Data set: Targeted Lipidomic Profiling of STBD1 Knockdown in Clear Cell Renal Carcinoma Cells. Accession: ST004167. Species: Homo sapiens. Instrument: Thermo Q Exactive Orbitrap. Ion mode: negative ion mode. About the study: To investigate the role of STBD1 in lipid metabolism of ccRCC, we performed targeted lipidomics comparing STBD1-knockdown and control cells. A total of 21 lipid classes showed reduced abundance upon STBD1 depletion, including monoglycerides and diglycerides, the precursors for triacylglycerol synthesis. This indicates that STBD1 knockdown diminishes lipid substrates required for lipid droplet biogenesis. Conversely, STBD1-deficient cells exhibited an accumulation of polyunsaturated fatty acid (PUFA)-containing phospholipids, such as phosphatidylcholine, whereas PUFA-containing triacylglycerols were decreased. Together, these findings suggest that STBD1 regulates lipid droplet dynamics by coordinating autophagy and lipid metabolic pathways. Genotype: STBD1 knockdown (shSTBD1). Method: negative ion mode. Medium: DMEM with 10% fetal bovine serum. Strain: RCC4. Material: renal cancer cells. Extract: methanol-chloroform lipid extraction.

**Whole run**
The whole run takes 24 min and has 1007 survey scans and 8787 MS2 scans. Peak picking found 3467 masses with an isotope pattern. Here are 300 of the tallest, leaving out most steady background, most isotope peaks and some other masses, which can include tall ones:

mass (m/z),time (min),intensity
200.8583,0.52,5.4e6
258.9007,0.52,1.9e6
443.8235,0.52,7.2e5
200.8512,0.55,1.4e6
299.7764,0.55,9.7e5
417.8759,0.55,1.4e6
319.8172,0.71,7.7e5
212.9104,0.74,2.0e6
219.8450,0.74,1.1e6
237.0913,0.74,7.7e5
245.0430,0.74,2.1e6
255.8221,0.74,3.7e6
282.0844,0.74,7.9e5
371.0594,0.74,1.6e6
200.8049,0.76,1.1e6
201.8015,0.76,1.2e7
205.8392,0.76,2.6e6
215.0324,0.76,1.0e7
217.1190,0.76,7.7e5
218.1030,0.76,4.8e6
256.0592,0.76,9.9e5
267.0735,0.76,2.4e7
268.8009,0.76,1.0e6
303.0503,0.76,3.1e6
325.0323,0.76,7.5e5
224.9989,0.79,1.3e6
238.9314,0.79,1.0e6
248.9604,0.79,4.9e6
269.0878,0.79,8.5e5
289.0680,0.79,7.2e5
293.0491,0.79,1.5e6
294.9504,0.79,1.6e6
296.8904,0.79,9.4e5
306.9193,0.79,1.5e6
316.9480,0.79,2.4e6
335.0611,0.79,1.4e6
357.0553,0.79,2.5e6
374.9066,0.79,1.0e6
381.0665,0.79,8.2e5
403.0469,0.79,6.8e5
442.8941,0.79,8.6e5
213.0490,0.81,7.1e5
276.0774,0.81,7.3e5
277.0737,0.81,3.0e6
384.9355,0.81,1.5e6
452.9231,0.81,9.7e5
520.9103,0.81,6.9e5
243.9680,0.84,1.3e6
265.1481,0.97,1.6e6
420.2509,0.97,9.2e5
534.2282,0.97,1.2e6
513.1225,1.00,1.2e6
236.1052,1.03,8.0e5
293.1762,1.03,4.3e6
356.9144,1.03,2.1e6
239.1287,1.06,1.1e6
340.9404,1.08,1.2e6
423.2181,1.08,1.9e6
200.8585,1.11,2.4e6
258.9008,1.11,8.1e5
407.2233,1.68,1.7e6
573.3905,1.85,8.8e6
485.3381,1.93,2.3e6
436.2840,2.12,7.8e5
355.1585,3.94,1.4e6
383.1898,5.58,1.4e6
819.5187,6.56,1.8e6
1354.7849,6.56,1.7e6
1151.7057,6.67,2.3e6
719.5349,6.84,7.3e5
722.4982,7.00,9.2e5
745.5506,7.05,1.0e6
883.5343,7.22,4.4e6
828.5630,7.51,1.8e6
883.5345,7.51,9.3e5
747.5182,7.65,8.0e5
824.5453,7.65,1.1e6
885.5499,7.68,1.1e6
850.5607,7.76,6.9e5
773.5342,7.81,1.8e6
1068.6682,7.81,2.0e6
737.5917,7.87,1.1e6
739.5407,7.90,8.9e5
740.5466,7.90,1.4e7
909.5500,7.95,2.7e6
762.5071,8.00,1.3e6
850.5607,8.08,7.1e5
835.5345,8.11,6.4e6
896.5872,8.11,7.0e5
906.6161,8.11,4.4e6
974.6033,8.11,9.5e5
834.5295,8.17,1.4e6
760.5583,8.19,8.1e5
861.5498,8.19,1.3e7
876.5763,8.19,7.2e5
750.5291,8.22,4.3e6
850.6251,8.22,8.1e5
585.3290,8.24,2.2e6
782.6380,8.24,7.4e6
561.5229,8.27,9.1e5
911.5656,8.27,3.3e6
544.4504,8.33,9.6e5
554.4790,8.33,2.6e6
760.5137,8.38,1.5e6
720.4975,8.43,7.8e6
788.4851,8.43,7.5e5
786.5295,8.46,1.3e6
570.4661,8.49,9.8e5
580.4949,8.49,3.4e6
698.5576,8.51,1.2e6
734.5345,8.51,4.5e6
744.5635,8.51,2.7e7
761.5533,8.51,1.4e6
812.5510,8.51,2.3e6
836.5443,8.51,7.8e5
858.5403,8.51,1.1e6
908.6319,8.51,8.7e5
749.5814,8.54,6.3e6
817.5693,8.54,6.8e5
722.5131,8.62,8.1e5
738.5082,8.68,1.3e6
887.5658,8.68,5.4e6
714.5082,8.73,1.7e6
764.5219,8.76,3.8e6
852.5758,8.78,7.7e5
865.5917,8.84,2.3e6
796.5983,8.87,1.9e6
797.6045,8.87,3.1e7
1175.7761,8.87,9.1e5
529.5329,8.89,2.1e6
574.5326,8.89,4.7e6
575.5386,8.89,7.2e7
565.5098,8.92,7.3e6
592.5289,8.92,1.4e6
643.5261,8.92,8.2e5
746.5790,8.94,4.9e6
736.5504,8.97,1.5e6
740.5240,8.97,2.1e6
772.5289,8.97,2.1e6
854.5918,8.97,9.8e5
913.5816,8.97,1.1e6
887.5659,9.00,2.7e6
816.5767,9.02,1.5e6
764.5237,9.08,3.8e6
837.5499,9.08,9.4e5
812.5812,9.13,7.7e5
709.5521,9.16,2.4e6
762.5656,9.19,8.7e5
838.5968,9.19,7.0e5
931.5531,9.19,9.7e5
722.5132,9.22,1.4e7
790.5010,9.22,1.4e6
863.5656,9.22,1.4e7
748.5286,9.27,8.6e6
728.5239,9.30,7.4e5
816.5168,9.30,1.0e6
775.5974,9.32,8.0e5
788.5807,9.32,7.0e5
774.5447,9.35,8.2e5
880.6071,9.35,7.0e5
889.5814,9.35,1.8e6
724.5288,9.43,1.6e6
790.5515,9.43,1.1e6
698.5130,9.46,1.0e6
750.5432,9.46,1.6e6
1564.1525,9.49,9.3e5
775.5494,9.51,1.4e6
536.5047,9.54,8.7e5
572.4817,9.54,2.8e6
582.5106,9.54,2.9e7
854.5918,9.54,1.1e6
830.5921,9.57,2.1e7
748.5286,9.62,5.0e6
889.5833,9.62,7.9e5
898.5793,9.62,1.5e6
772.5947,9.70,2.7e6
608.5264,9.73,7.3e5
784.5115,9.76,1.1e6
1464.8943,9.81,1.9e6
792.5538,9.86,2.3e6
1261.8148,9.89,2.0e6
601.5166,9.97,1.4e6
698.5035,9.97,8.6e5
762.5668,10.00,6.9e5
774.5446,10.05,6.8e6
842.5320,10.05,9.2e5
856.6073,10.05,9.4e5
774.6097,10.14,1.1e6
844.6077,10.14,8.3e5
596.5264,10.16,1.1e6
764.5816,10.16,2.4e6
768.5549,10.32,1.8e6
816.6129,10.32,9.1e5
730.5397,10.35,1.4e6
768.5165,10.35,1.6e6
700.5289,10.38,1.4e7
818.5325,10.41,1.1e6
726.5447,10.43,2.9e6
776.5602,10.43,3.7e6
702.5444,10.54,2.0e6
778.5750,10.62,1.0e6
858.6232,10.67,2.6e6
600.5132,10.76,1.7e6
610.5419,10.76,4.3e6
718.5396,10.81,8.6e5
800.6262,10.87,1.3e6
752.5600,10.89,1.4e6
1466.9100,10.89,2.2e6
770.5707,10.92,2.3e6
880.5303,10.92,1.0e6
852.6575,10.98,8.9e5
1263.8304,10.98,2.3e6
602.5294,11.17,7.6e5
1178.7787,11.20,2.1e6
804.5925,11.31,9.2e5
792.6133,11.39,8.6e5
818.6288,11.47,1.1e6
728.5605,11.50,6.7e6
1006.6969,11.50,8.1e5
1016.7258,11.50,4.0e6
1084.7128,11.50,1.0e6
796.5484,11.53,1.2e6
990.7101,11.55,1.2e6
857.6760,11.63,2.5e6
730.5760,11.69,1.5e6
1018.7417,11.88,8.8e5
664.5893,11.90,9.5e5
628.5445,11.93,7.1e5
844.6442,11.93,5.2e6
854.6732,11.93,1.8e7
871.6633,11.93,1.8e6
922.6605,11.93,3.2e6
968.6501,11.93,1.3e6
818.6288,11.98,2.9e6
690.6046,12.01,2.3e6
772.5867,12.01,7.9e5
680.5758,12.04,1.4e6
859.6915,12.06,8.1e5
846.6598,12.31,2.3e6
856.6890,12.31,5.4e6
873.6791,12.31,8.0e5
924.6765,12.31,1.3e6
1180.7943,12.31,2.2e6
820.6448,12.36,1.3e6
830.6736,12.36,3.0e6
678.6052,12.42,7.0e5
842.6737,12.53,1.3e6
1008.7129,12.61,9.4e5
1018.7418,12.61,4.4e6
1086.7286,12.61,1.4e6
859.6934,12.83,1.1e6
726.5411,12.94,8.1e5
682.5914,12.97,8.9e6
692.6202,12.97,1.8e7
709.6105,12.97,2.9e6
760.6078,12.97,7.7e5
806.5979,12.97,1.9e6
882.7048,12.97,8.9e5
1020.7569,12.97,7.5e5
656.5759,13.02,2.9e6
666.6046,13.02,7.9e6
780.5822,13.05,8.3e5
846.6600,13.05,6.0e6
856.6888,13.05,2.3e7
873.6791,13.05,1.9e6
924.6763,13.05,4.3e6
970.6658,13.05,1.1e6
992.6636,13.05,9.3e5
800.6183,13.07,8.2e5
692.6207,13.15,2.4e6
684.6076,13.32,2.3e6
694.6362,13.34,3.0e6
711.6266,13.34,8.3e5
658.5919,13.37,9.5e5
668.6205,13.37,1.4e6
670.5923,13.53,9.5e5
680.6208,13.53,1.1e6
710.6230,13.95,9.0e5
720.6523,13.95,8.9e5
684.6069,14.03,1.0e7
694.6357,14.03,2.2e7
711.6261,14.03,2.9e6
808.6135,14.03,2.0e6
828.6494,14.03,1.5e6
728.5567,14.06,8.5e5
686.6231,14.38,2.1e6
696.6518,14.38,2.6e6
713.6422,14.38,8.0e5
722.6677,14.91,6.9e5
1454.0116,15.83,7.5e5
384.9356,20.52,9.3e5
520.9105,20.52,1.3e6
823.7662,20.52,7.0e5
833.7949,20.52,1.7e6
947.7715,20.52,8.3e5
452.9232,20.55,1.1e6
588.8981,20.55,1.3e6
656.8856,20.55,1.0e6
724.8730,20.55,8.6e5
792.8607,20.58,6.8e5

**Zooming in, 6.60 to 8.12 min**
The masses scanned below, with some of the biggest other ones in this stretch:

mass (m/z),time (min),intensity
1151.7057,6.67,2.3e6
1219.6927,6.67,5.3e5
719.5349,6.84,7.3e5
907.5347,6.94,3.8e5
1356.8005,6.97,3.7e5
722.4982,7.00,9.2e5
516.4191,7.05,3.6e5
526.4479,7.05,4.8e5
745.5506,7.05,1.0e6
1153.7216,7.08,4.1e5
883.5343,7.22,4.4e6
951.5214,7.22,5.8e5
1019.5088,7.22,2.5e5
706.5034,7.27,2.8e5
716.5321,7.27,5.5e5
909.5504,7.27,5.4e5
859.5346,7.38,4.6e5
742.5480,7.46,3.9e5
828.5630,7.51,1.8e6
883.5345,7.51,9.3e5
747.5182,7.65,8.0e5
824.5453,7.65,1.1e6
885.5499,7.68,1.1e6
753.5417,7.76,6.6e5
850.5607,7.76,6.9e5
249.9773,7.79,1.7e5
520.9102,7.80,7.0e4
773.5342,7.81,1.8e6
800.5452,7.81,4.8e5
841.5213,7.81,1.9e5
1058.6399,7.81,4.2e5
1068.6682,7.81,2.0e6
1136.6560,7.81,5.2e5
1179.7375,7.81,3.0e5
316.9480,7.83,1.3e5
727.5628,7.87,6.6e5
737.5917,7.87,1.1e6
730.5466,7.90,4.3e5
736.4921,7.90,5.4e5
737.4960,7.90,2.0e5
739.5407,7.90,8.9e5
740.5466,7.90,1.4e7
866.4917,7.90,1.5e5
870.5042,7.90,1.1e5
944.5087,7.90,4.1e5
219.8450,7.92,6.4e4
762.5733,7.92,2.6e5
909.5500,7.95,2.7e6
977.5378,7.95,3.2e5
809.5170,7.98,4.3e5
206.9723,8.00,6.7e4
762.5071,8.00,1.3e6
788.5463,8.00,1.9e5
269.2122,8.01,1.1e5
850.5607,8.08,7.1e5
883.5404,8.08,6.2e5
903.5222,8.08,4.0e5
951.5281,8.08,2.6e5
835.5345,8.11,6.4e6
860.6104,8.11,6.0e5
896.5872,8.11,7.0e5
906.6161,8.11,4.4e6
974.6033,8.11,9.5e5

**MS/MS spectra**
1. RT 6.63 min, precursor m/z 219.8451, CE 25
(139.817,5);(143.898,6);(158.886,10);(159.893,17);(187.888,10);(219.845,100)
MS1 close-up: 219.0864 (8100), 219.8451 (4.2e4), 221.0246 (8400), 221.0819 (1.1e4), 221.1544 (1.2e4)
Likely inorganic or metal-containing ion. (p = 0.80)

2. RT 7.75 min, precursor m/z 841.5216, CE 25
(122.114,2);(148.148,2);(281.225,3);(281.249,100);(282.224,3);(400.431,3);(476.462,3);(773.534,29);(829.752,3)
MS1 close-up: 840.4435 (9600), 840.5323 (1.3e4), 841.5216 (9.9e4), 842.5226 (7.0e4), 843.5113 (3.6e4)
Best ion formula, uncertain: C43H79NaO12P-.
Annotated peaks:
  281.249: C18H33O2-
  773.534: C42H78O10P- (loss of CHNaO2)

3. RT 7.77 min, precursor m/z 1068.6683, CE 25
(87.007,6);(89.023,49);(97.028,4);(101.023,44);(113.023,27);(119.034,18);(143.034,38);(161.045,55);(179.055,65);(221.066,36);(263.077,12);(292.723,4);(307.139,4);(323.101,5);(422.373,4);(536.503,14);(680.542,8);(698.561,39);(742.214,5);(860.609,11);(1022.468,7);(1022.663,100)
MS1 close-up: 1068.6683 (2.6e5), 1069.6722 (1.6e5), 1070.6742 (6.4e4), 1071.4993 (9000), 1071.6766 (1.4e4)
The ion is C53H98NO20-. (p = 0.97). Class: Sphingolipids.
Annotated peaks:
  143.034: C6H7O4-
  161.045: C6H9O5-
  179.055: C6H11O6-
  221.066: C8H13O7-
  263.077: C10H15O8-
  307.139: C13H23O8-
  860.609: C46H86NO13-
  1022.663: C52H96NO18- (loss of CH2O2)

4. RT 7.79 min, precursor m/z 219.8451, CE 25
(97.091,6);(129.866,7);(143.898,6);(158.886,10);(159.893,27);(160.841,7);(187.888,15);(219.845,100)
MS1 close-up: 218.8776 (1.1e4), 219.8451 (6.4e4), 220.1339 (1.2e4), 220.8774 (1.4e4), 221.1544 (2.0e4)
Likely inorganic or metal-containing ion. (p = 0.80)

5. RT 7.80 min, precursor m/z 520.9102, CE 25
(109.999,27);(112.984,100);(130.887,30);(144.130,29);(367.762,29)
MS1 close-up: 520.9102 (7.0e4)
Likely inorganic or metal-containing ion. (p = 0.65)

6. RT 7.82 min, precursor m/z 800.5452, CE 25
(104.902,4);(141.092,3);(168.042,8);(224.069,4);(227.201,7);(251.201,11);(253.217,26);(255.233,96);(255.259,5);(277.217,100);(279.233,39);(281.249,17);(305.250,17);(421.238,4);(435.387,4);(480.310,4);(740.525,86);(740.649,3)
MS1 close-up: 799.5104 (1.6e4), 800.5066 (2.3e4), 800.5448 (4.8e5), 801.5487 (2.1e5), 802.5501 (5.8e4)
Level 3: PC 16:0_18:3 | C42H78NO8P | [M+HCOO]-.
Annotated peaks:
  168.042: C4H11NO4P-
  227.201: C14H27O2-
  251.201: C16H27O2-
  253.217: C16H29O2-
  255.233: C16H31O2-
  277.217: C18H29O2-
  279.233: C18H31O2-
  281.249: C18H33O2-
  421.238: C27H33O4-
  480.310: C23H47NO7P-
  740.525: C41H75NO8P- (loss of C2H4O2)

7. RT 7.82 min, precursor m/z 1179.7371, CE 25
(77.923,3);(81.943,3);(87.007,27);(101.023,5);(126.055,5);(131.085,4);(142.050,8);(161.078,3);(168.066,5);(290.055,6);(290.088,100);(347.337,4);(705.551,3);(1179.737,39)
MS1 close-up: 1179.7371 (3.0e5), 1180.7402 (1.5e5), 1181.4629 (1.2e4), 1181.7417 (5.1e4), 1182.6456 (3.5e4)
C59H107N2O21-; most likely C59H108N2O21 as [M-H]-. No structure assigned. (p = 0.91).
Candidates for C59H108N2O21 [M-H]-, with the chance of each:
  GM3 d18:1/18:0, CCCCCCCCCCCCCC=CC(O)C(COC1OC(CO)C(OC2OC(CO)C(O)C(OC3(C(=O)O)CC(O)C(NC(C)=O)C(C(O)C(O)CO)O3)C2O)C(O)C1O)NC(=O)CCCCCCCCCCCCCCCCC, p=0.27
  GM3 d20:1/16:0, CCCCCCCCCCCCCCCC=CC(O)C(COC1OC(CO)C(OC2OC(CO)C(O)C(OC3(C(=O)O)CC(O)C(NC(C)=O)C(C(O)C(O)CO)O3)C2O)C(O)C1O)NC(=O)CCCCCCCCCCCCCCC, p=0.13
  CCCCCCCCCCCCCCCCC=CC(O)C(COC1OC(CO)C(OC2OC(CO)C(O)C(OC3(C(=O)O)CC(O)C(NC(C)=O)C(C(O)C(O)CO)O3)C2O)C(O)C1O)NC(=O)CCCCCCCCCCCCCC, p=0.04
  CCCCCCCCCCCCCCCCCC=CC(O)C(COC1OC(CO)C(OC2OC(CO)C(O)C(OC3(C(=O)O)CC(O)C(NC(C)=O)C(C(O)C(O)CO)O3)C2O)C(O)C1O)NC(=O)CCCCCCCCCCCCC, p=0.04
  CCCCCCCCCCC=CC(O)C(COC1OC(CO)C(OC2OC(CO)C(O)C(OC3(C(=O)O)CC(O)C(NC(C)=O)C(C(O)C(O)CO)O3)C2O)C(O)C1O)NC(=O)CCCCCCCCCCCCCCCCCCCC, p=0.03
  something else, p=0.49
Annotated peaks:
  142.050: C6H8NO3-
  168.066: C8H10NO3-
  290.088: C11H16NO8-
  1179.737: C59H107N2O21- (precursor)

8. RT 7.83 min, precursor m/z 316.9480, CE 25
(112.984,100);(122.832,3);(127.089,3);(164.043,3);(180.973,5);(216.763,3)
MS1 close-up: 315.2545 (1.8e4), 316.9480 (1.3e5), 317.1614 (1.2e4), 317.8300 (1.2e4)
Likely inorganic or metal-containing ion. (p = 0.65)

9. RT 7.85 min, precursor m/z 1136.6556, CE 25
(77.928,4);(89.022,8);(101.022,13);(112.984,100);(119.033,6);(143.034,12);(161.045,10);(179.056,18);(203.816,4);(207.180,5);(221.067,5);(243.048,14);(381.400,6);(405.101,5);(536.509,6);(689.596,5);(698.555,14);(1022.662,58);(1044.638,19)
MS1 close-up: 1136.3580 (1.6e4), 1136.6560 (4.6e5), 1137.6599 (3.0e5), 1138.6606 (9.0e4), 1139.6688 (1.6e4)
Comes out with scan 3, and together they fit one molecule, C52H97NO18, as [M+HCOO]- there and [M+HCOO+HCOONa]- here. That would make the ion C54H99NNaO22-.

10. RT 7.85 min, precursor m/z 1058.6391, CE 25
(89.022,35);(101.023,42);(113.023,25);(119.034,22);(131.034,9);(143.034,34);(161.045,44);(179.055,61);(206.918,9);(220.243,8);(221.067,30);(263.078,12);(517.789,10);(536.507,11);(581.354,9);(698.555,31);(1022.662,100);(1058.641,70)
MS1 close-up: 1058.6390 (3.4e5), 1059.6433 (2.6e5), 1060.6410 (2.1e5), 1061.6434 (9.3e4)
Elutes with scan 3, and together they fit one molecule, C52H97NO18, as [M+HCOO]- there and [M+Cl]- here. So this ion is probably C52H97ClNO18-.

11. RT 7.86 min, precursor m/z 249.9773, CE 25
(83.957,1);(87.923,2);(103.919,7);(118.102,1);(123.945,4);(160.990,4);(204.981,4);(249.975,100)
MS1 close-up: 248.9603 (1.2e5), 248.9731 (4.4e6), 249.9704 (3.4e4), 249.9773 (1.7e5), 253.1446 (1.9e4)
Likely inorganic or metal-containing ion. (p = 0.80)

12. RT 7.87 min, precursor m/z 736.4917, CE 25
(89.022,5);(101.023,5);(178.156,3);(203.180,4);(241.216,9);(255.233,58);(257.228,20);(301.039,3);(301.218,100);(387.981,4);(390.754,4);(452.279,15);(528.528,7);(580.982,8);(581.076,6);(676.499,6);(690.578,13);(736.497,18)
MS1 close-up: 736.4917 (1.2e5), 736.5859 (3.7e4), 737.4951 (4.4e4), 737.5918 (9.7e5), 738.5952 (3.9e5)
C41H71NO8P-; most likely C41H72NO8P as [M-H]-. No structure assigned. (p = 0.96). Class: Glycerophospholipids.
Annotated peaks:
  203.180: C15H23-
  241.216: C15H29O2-
  255.233: C16H31O2-
  301.218: C20H29O2-
  452.279: C21H43NO7P-
  736.497: C41H71NO8P- (precursor)

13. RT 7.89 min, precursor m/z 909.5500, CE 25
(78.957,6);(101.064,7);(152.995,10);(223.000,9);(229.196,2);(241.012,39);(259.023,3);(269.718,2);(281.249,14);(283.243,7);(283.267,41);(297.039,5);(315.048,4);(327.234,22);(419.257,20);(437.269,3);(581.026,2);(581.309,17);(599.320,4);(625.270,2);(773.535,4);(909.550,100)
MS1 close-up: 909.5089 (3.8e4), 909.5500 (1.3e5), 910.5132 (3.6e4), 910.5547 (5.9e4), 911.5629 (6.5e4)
[M-H]- of PI 40:6, C49H83O13P; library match, given at the level the spectrum supports. Only the total of carbons and double bonds is known. Compound class: phosphatidylinositol.
Annotated peaks:
  152.995: C3H6O5P-
  223.000: C6H8O7P-
  229.196: C17H25-
  241.012: C6H10O8P-
  259.023: C6H12O9P-
  315.048: C9H16O10P-
  419.257: C21H40O6P-
  581.309: C27H50O11P-
  909.550: C49H82O13P- (precursor)

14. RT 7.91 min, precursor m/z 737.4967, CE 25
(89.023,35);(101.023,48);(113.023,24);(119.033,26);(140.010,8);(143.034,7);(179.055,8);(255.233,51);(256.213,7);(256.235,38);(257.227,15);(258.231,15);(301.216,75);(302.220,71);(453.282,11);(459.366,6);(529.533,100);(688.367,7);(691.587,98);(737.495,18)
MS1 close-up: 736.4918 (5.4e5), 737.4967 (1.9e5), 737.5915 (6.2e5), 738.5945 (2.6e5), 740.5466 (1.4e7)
The ion is C41H71NO8P-. The selected precursor is its M+1 isotope peak. The spectrum may be mixed.

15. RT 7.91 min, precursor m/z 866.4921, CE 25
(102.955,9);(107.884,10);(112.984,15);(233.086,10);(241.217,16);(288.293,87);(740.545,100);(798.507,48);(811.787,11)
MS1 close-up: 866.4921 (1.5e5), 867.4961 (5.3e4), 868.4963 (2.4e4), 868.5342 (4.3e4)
Probably not a sample metabolite as such: salt cluster ion, C2H3O4Cl12F3Na13-. (p = 0.55)

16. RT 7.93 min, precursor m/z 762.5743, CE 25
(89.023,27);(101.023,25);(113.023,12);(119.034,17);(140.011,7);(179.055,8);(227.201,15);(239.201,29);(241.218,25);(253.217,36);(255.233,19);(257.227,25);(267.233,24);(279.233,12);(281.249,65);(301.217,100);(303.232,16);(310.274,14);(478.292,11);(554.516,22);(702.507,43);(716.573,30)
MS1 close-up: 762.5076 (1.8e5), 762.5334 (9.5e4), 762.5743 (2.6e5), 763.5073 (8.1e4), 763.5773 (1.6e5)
C41H80NO11-; most likely C40H79NO9 as [M+HCOO]-. No structure assigned. (p = 0.79) The spectrum may be mixed.
Annotated peaks:
  179.055: C6H11O6-
  227.201: C14H27O2-
  239.201: C15H27O2-
  241.218: C15H29O2-
  253.217: C16H29O2-
  255.233: C16H31O2-
  257.227: C19H29-
  267.233: C17H31O2-
  279.233: C18H31O2-
  281.249: C18H33O2-
  301.217: C20H29O2-
  310.274: C19H36NO2-
  554.516: C34H68NO4-

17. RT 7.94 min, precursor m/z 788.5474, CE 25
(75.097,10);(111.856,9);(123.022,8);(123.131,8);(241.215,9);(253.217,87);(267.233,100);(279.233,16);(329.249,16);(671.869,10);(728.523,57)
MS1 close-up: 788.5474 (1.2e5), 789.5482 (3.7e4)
[M+HCOO]- of PC 16:1_17:1, C41H78NO8P (rule-based lipid annotation).
Annotated peaks:
  123.022: C3H8O3P-
  253.217: C16H29O2-
  267.233: C17H31O2-
  279.233: C18H31O2-
  329.249: C22H33O2-
  728.523: C40H75NO8P- (loss of C2H4O2)

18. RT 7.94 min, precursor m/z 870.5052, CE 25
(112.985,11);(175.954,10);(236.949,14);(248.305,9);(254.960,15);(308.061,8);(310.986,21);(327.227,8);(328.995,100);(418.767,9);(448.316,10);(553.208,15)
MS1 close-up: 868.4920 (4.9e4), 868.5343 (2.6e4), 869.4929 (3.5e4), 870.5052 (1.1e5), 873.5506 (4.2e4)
Best ion formula, uncertain: C46H78ClNO10P-. Another ion of the same compound would help confirm this.

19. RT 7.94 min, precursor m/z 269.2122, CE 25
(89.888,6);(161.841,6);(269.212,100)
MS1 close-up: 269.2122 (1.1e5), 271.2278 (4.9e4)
Best ion formula, uncertain: C16H29O3-. This scan alone may not settle the call.

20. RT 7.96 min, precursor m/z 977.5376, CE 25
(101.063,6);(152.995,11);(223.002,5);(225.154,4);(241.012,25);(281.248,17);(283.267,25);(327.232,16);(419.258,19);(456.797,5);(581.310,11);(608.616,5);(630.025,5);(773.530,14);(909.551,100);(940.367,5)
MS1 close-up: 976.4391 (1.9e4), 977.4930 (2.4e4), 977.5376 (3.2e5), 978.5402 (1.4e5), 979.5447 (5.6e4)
Elutes with scan 13, and together they fit one molecule, C49H83O13P, as [M-H]- there and [M-H+HCOONa]- here. [M-H+HCOONa]- of PI 40:6, C49H83O13P. Another ion of the same compound would help confirm this. (p = 0.91).
Annotated peaks:
  281.248: C18H33O2-
  327.232: C22H31O2-
  909.551: C49H82O13P- (loss of CHNaO2)

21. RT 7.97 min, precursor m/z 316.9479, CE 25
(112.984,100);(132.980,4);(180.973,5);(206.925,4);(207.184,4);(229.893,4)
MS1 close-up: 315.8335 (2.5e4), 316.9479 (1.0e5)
Likely inorganic or metal-containing ion. (p = 0.65)

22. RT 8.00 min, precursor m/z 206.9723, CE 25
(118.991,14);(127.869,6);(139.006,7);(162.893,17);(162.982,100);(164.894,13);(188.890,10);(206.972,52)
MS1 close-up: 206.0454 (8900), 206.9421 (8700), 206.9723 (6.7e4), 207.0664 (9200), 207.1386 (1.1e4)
Likely inorganic or metal-containing ion. (p = 0.80)

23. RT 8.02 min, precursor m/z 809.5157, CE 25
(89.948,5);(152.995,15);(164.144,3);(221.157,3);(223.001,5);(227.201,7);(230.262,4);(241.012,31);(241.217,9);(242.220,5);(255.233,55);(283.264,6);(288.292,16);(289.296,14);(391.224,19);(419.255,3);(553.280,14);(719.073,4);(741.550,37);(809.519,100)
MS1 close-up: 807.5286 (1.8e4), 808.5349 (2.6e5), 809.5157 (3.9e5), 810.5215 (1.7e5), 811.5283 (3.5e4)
phosphatidylinositol; PI 16:0_16:0; C41H79O13P; [M-H]-. Branching and the place of the chain on the backbone are not determined.
Annotated peaks:
  152.995: C3H6O5P-
  223.001: C6H8O7P-
  227.201: C14H27O2-
  241.012: C6H10O8P-
  241.217: C15H29O2-
  255.233: C16H31O2-
  283.264: C18H35O2-
  391.224: C19H36O6P-
  419.255: C21H40O6P-
  809.519: C41H78O13P- (precursor)

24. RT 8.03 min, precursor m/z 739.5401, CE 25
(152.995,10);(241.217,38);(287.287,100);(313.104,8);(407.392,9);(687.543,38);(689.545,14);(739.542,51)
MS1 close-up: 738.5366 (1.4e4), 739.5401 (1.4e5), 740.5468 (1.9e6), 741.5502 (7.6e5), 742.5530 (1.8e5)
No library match. No confident formula.

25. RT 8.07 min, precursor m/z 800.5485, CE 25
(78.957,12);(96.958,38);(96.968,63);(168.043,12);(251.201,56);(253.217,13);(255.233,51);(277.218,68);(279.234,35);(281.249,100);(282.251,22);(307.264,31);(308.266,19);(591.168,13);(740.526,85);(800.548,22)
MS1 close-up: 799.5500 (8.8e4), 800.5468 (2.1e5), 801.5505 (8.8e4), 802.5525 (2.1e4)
C43H79NO10P-; most likely C42H78NO8P as [M+HCOO]-. No structure assigned. (p = 0.71). Class: Glycerophospholipids.
Annotated peaks:
  168.043: C4H11NO4P-
  251.201: C16H27O2-
  253.217: C16H29O2-
  255.233: C16H31O2-
  277.218: C18H29O2-
  279.234: C18H31O2-
  281.249: C18H33O2-
  307.264: C20H35O2-
  800.548: C43H79NO10P- (precursor)

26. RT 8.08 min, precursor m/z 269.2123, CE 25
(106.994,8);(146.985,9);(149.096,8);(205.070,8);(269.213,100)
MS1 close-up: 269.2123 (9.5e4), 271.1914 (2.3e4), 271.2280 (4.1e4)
The ion is C16H29O3-. This scan alone may not settle the call.

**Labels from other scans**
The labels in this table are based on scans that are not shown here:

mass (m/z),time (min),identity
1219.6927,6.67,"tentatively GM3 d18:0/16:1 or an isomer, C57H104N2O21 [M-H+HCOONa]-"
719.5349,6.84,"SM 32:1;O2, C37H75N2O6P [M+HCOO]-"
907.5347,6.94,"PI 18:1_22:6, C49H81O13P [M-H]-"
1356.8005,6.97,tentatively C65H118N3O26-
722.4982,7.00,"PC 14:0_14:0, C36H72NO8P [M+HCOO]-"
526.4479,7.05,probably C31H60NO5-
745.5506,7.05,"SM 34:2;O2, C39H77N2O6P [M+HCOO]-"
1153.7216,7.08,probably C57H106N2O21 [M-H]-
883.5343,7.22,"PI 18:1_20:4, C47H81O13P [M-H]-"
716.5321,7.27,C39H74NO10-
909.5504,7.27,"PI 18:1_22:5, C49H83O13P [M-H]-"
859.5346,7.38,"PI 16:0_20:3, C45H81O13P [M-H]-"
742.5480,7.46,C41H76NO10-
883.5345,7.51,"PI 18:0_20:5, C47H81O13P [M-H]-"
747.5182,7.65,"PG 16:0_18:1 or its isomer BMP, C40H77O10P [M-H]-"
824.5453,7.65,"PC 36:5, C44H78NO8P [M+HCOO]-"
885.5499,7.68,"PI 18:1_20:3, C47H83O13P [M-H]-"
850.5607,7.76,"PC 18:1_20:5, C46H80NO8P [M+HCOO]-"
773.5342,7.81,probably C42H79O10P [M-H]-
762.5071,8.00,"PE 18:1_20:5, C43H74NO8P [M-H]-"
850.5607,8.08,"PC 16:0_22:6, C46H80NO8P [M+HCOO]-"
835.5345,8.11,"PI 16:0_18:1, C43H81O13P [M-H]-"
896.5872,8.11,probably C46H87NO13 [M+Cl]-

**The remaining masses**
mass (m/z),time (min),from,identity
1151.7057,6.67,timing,probably [M-H]- of the molecule that gives 1219.6927 (tentatively GM3 d18:0/16:1 or an isomer)
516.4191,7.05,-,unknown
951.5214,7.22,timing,probably [M-H+HCOONa]- of the molecule that gives 883.5343 (PI 18:1_20:4)
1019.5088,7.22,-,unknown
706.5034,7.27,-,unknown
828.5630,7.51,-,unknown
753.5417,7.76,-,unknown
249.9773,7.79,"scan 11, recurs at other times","probably an inorganic or metal-containing ion (perhaps background, or a peak's tail)"
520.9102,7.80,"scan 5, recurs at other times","probably an inorganic or metal-containing ion (perhaps background, or a peak's tail)"
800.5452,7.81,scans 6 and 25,"PC 16:0_18:3, C42H78NO8P [M+HCOO]-"
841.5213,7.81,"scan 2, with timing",probably [M-H+HCOONa]- of the molecule that gives 773.5342 (C42H79O10P)
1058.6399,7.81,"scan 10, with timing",probably [M+Cl]- of the molecule that gives 1068.6682 (C52H97NO18)
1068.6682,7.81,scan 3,"C53H98NO20-, which with 1058.6399 and 1136.6560 fits [M+HCOO]- of C52H97NO18"
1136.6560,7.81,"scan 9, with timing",probably [M+HCOO+HCOONa]- of the molecule that gives 1068.6682 (C52H97NO18)
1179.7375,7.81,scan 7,probably C59H108N2O21 [M-H]-
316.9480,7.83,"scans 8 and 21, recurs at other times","probably an inorganic or metal-containing ion (perhaps background, or a peak's tail)"
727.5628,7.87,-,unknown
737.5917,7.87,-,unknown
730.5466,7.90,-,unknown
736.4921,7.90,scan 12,probably C41H72NO8P [M-H]-
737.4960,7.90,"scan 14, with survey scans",probably an isotope peak of 736.4921
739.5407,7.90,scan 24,unknown
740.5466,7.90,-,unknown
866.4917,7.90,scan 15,probably a salt cluster ion
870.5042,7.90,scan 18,tentatively C46H78ClNO10P-
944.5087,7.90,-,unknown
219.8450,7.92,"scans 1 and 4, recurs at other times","probably an inorganic or metal-containing ion (perhaps background, or a peak's tail)"
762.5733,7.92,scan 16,probably C40H79NO9 [M+HCOO]- (the spectrum may be mixed)
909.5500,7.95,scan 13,"putatively PI 40:6, C49H83O13P [M-H]-"
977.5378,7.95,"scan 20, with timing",probably [M-H+HCOONa]- of the molecule that gives 909.5500 (putatively PI 40:6)
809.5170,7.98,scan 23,"PI 16:0_16:0, C41H79O13P [M-H]-"
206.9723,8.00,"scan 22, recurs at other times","probably an inorganic or metal-containing ion (perhaps background, or a peak's tail)"
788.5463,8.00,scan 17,"PC 16:1_17:1, C41H78NO8P [M+HCOO]-"
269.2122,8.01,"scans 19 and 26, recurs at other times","tentatively C16H29O3- (perhaps background, or a peak's tail)"
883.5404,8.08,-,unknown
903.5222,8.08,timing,probably [M-H+HCOONa]- of the molecule that gives 835.5345 (PI 16:0_18:1)
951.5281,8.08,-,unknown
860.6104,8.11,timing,probably [M-H]- of the molecule that gives 896.5872 (C46H87NO13)
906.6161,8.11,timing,probably [M+HCOO]- of the molecule that gives 896.5872 (C46H87NO13)
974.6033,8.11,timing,probably [M+CF3COO]- of the molecule that gives 896.5872 (C46H87NO13)

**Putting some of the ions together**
- At 6.67 min, 2 masses probably come from one molecule, tentatively GM3 d18:0/16:1 or an isomer (C57H104N2O21): 1219.6927 [M-H+HCOONa]- and 1151.7057 [M-H]-.
- At 7.22 min, 2 masses probably come from one molecule, PI 18:1_20:4 (C47H81O13P): 883.5343 [M-H]- and 951.5214 [M-H+HCOONa]-.
- At 7.81 min, 2 masses probably come from one molecule, C42H79O10P: 773.5342 [M-H]- and 841.5213 [M-H+HCOONa]-.
- At 7.81 min, 3 masses probably come from one molecule, C52H97NO18: 1068.6682 [M+HCOO]-, 1058.6399 [M+Cl]- and 1136.6560 [M+HCOO+HCOONa]-.
- At 7.95 min, 2 masses probably come from one molecule, putatively PI 40:6 (C49H83O13P): 909.5500 [M-H]- and 977.5378 [M-H+HCOONa]-.
- At 8.11 min, 2 masses probably come from one molecule, PI 16:0_18:1 (C43H81O13P): 835.5345 [M-H]- and 903.5222 [M-H+HCOONa]-.
- At 8.11 min, 4 masses probably come from one molecule, C46H87NO13: 896.5872 [M+Cl]-, 860.6104 [M-H]-, 906.6161 [M+HCOO]- and 974.6033 [M+CF3COO]-.